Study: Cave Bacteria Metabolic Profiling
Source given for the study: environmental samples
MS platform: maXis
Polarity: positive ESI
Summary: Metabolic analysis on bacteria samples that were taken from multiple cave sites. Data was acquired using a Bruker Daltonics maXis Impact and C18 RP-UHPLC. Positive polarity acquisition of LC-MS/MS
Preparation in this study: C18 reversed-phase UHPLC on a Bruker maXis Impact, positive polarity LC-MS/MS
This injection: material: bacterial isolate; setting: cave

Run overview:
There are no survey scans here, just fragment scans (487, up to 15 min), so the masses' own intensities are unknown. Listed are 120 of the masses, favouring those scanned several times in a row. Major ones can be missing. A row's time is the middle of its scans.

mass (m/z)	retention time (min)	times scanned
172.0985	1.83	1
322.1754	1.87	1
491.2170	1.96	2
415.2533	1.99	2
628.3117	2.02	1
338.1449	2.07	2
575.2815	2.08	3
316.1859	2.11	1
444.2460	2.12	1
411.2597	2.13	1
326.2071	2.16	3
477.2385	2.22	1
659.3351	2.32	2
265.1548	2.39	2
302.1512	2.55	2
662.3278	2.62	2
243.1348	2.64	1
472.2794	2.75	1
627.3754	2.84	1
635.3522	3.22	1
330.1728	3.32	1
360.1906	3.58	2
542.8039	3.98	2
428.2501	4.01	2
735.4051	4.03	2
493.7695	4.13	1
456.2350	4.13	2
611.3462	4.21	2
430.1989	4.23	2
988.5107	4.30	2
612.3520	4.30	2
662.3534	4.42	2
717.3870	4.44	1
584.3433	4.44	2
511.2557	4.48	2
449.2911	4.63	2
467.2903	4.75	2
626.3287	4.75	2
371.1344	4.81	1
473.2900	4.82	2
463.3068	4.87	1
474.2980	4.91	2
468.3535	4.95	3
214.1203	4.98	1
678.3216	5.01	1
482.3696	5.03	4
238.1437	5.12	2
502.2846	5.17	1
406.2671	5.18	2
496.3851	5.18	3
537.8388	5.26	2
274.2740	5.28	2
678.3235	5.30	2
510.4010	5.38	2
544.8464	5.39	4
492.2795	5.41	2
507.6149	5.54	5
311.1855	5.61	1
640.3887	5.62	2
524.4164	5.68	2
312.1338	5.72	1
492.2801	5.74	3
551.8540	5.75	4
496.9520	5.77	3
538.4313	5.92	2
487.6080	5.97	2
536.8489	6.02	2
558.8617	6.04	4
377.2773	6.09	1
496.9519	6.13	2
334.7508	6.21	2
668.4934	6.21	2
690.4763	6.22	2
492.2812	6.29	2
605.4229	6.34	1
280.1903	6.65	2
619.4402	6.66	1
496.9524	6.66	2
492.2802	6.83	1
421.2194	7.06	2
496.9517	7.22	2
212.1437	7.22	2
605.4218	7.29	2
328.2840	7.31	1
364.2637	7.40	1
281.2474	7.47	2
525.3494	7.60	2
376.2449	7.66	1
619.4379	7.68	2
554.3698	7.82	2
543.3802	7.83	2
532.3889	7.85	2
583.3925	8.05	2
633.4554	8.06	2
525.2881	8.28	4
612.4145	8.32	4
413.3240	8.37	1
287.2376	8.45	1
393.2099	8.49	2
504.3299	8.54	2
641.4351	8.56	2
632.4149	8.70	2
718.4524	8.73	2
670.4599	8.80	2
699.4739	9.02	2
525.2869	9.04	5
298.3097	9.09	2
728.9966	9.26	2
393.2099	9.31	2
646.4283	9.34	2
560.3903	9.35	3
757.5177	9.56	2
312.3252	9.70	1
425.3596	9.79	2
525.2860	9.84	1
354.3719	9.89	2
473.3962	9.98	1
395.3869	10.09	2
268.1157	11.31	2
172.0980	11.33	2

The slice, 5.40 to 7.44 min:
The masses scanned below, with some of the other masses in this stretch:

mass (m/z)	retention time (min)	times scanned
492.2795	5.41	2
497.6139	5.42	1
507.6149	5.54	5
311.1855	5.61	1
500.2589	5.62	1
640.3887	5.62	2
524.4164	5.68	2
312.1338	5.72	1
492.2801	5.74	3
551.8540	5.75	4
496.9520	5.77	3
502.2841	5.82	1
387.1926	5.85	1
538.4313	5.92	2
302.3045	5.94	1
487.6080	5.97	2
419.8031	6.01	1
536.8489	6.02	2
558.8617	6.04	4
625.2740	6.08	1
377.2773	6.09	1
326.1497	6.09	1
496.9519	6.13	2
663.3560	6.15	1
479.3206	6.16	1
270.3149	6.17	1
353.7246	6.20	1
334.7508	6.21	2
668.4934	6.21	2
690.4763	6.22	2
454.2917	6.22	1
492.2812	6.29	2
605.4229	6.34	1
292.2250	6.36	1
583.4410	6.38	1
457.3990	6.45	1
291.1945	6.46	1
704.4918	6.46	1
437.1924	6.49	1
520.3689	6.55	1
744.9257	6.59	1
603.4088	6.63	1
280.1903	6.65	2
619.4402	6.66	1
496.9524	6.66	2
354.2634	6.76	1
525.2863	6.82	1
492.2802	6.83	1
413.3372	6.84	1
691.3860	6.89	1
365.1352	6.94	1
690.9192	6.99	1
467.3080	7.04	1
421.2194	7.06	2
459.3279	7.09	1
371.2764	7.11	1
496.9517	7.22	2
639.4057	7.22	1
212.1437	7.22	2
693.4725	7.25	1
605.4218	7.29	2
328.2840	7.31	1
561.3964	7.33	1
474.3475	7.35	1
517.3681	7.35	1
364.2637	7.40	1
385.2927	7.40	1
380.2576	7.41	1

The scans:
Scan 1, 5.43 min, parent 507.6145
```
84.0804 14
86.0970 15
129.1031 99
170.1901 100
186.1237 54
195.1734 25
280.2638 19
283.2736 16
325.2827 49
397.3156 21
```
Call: Low-mass fragments fit 170.1901 C11H24N+, 86.0970 C5H12N+, 84.0804 C5H10N+. No formula scored well. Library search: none.

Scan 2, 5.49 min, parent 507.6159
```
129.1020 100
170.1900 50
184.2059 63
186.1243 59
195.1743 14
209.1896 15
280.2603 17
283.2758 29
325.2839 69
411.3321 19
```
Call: Low-mass fragments fit 170.1900 C11H24N+. No formula scored well. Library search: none.

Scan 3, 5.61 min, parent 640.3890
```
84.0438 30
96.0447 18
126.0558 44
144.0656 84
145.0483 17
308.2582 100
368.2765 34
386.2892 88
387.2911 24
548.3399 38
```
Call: Ion C30H58NO13+, likely [M+H]+ of C30H57NO13; structure open.
Peak assignments:
- 548.3399 = C27H50NO10+
- 386.2892 = C21H40NO5+
- 368.2765 = C21H38NO4+
- 308.2582 = C19H34NO2+
- 145.0483 = C6H9O4+
- 144.0656 = C6H10NO3+
- 126.0558 = C6H8NO2+
- 96.0447 = C5H6NO+
- 84.0438 = C4H6NO+

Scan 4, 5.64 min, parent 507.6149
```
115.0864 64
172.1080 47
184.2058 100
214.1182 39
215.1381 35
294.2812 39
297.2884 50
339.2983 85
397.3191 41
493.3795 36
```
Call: Low-mass fragments fit 115.0864 C5H11N2O+. No formula scored well. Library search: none.

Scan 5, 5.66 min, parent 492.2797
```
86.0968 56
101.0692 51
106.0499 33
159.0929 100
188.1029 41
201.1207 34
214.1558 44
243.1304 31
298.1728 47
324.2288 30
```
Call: Low-mass fragments fit 101.0692 C4H9N2O+, 86.0968 C5H12N+. No formula scored well. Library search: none.

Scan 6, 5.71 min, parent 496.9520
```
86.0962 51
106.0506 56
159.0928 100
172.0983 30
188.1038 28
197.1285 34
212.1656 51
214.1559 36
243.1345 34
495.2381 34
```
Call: Low-mass fragments fit 86.0962 C5H12N+. No formula scored well. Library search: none.

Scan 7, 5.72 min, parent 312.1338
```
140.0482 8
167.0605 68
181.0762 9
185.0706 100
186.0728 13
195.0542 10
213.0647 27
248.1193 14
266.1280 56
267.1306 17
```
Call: [M+H]+ of C17H17N3O3; best candidate, uncertain: CC(C)C(NC(=O)c1cc2c(cn1)[nH]c1ccccc12)C(=O)O.
Peak assignments:
- 266.1280 = C16H16N3O+
- 248.1193 = C16H14N3+
- 213.0647 = C12H9N2O2+
- 195.0542 = C12H7N2O+
- 185.0706 = C11H9N2O+
- 181.0762 = C12H9N2+
- 167.0605 = C11H7N2+
- 140.0482 = C10H6N+
Possible structures for C17H17N3O3 [M+H]+ (probability):
- 57% CC(C)C(NC(=O)c1cc2c(cn1)[nH]c1ccccc12)C(=O)O
- 5% CC(C)C(NC(=O)c1nccc2c1[nH]c1ccccc12)C(=O)O (in silico)
- 38% other

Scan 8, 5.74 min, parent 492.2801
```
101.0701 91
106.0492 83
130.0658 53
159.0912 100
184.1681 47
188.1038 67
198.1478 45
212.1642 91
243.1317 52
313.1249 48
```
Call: Low-mass fragments fit 106.0492 C3H8NO3+, 101.0701 C4H9N2O+. No formula scored well. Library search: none.

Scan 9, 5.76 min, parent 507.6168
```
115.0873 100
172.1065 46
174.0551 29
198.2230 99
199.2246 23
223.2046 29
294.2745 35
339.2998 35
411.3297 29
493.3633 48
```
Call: Low-mass fragments fit 115.0873 C5H11N2O+. No formula scored well. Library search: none.

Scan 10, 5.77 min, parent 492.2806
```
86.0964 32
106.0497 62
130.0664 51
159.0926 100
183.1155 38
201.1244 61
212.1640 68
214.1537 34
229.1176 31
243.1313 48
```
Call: Low-mass fragments fit 106.0497 C3H8NO3+, 86.0964 C5H12N+. No formula scored well. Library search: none.

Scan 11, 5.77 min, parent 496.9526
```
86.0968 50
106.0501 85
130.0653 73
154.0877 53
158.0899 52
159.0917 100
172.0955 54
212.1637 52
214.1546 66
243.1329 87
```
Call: Low-mass fragments fit 86.0968 C5H12N+. No formula scored well. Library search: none.

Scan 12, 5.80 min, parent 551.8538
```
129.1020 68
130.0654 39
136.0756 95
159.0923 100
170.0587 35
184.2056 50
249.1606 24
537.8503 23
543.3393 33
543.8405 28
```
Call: No formula scored well. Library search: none.

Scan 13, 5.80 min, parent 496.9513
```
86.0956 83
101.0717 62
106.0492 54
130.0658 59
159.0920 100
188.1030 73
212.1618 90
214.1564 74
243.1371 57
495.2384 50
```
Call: Low-mass fragments fit 106.0492 C3H8NO3+, 101.0717 C4H9N2O+, 86.0956 C5H12N+. No formula scored well. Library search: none.

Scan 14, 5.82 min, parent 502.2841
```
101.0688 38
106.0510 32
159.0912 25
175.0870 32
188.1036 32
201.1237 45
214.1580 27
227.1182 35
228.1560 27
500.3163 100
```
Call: No formula scored well. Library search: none.

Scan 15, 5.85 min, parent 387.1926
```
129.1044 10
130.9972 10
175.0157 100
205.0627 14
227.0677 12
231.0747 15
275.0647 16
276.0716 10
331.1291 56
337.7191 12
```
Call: Ion formula probably C21H27N2O5+.
Peak assignments:
- 331.1291 = C17H19N2O5+
- 275.0647 = C13H11N2O5+
- 231.0747 = C12H11N2O3+
- 130.9972 = C4H3O5+

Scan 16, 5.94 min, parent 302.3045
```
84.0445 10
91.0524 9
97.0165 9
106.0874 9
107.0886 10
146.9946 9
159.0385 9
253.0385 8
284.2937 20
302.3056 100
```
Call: Ion formula probably C18H40NO2+.

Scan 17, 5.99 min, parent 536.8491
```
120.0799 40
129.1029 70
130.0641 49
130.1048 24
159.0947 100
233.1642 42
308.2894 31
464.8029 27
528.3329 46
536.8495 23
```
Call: No formula scored well. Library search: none.

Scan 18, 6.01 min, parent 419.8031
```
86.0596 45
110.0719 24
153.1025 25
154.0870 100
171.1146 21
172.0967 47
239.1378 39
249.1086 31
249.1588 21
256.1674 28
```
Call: Low-mass fragments fit 86.0596 C4H8NO+. No formula scored well. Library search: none.

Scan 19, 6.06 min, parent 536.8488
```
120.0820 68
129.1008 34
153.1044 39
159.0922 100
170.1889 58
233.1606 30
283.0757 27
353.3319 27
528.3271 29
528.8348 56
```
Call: Low-mass fragments fit 170.1889 C11H24N+. No formula scored well. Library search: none.

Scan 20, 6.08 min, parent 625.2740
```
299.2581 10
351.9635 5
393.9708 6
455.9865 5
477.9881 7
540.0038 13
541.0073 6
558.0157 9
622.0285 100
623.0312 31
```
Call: Ion formula probably C24H51O14P2+. This scan alone may not settle the call. Some main peaks are unassigned, so the spectrum may be mixed.

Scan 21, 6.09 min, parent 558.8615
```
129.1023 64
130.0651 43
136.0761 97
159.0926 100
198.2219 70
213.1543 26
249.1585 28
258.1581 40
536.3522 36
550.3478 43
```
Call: No formula scored well. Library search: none.

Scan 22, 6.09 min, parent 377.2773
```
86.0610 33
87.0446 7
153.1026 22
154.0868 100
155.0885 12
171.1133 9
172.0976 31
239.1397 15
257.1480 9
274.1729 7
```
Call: Low-mass fragments fit 87.0446 C4H7O2+, 86.0610 C4H8NO+. Ranked ion formulas (unconfirmed): C22H37N2O3+ 0.13. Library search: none.

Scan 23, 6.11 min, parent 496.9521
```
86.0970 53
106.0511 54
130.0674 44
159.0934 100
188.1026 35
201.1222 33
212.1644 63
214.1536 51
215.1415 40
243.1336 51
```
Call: Low-mass fragments fit 86.0970 C5H12N+. No formula scored well. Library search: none.

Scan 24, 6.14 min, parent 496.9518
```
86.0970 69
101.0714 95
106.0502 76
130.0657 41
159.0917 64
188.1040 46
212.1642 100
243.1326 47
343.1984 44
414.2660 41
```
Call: Low-mass fragments fit 101.0714 C4H9N2O+, 86.0970 C5H12N+. No formula scored well. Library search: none.

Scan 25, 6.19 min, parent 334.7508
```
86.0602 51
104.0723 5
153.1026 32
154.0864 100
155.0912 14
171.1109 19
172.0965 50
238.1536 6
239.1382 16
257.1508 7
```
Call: Low-mass fragments fit 104.0723 C4H10NO2+, 86.0602 C4H8NO+. No formula scored well. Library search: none.

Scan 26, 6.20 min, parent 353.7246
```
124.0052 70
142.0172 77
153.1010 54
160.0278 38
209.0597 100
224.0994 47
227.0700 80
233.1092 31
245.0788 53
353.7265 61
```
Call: No formula scored well. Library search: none.

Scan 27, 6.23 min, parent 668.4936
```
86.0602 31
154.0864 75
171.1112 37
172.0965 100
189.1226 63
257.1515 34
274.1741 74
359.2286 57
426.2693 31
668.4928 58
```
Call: Ion C35H66N5O7+, likely [M+H]+ of C35H65N5O7; structure open.
Peak assignments:
- 668.4928 = precursor
- 426.2693 = C20H36N5O5+
- 359.2286 = C16H31N4O5+
- 274.1741 = C12H24N3O4+
- 189.1226 = C8H17N2O3+
- 172.0965 = C8H14NO3+
- 154.0864 = C8H12NO2+
- 86.0602 = C4H8NO+
Possible structures for C35H65N5O7 [M+H]+ (probability):
- 13% CCCCCCCCCCCCCCC(=O)NCCCC(=O)NCCCC(=O)NCCCC(=O)NCCCC(=O)NCCCC(=O)O (in silico)
- 87% other

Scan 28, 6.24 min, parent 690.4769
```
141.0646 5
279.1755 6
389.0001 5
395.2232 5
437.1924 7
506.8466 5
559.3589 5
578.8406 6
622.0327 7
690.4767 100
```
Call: Comes out with scan 27, and together they fit one molecule, C35H65N5O7, as [M+H]+ there and [M+Na]+ here. So this ion is probably C35H65N5NaO7+.

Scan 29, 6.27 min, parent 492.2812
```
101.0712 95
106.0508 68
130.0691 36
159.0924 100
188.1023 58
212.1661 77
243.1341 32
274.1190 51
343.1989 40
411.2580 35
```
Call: Low-mass fragments fit 101.0712 C4H9N2O+. No formula scored well. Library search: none.

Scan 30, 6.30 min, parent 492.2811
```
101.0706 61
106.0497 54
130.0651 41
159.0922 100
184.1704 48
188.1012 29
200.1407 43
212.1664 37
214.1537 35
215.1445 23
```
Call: Low-mass fragments fit 106.0497 C3H8NO3+, 101.0706 C4H9N2O+. No formula scored well. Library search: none.

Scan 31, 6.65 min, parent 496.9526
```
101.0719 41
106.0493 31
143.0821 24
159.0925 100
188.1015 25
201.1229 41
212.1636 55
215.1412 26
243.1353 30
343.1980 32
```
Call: Low-mass fragments fit 106.0493 C3H8NO3+, 101.0719 C4H9N2O+. No formula scored well. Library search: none.

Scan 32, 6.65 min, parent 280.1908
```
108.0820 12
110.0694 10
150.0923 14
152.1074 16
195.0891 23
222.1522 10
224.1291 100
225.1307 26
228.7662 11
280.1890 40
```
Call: Ion formula probably C16H26NO3+.
Peak assignments:
- 280.1890 = precursor
- 224.1291 = C12H18NO3+
- 152.1074 = C9H14NO+
- 150.0923 = C9H12NO+
- 108.0820 = C7H10N+

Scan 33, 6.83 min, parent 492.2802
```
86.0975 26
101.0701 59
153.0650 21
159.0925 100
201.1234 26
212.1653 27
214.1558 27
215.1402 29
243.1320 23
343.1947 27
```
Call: Low-mass fragments fit 101.0701 C4H9N2O+, 86.0975 C5H12N+. No formula scored well. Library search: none.

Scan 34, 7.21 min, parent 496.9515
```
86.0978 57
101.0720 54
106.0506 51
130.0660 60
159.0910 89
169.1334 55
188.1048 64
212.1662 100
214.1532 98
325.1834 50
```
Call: Low-mass fragments fit 101.0720 C4H9N2O+, 86.0978 C5H12N+. No formula scored well. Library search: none.

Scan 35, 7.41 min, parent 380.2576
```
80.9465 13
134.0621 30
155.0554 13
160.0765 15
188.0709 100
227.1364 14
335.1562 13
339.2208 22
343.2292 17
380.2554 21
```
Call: Ion formula probably C25H34NO2+. Some main peaks are unassigned, so the spectrum may be mixed.

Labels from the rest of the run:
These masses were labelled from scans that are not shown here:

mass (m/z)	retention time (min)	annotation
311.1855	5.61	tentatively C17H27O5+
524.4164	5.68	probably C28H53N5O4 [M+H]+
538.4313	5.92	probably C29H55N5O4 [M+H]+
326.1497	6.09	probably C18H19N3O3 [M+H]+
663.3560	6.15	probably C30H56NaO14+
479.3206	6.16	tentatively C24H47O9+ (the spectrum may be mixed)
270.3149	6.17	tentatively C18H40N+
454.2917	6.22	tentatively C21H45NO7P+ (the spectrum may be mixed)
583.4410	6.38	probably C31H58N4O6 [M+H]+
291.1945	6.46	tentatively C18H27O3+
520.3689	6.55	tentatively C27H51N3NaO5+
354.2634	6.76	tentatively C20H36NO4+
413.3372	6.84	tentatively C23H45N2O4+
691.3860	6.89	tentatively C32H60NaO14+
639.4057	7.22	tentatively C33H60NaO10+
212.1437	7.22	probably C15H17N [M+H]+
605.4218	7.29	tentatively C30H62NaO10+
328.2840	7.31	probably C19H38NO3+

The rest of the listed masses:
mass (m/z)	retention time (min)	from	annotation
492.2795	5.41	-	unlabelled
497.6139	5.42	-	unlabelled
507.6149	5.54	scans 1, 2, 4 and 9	unlabelled
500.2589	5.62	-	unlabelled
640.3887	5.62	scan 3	probably C30H57NO13 [M+H]+
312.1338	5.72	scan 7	tentatively CC(C)C(NC(=O)c1cc2c(cn1)[nH]c1ccccc12)C(=O)O, C17H17N3O3 [M+H]+
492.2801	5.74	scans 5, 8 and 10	unlabelled
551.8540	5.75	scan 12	unlabelled
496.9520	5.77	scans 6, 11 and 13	unlabelled
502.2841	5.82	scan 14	unlabelled
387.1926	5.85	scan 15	tentatively C21H27N2O5+
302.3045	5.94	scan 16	tentatively C18H40NO2+
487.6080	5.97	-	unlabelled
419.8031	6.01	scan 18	unlabelled
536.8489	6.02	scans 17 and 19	unlabelled
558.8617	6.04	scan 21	unlabelled
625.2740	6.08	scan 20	tentatively C24H51O14P2+ (the spectrum may be mixed)
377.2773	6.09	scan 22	unlabelled
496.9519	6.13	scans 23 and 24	unlabelled
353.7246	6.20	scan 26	unlabelled
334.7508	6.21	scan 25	unlabelled
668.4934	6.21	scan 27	probably C35H65N5O7 [M+H]+
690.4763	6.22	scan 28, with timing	probably [M+Na]+ of the molecule that gives 668.4934 (C35H65N5O7)
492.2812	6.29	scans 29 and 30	unlabelled
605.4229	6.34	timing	probably [M+Na]+ of the molecule that gives 583.4410 (C31H58N4O6)
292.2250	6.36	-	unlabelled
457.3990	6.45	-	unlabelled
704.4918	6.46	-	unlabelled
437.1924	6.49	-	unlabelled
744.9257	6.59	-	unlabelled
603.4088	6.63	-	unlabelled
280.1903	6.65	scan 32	tentatively C16H26NO3+
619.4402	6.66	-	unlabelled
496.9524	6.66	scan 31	unlabelled
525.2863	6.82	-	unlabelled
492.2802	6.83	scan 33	unlabelled
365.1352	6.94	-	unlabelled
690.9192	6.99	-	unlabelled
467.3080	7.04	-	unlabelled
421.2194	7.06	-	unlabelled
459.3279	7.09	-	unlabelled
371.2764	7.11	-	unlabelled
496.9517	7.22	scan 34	unlabelled
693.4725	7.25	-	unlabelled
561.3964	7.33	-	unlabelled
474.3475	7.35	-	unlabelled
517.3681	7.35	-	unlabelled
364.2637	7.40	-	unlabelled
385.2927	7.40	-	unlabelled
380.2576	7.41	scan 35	tentatively C25H34NO2+ (the spectrum may be mixed)

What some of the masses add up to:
- At 6.21 min, 2 masses probably come from one molecule, C35H65N5O7: 668.4934 [M+H]+ and 690.4763 [M+Na]+.
- At 6.38 min, 2 masses probably come from one molecule, C31H58N4O6: 583.4410 [M+H]+ and 605.4229 [M+Na]+.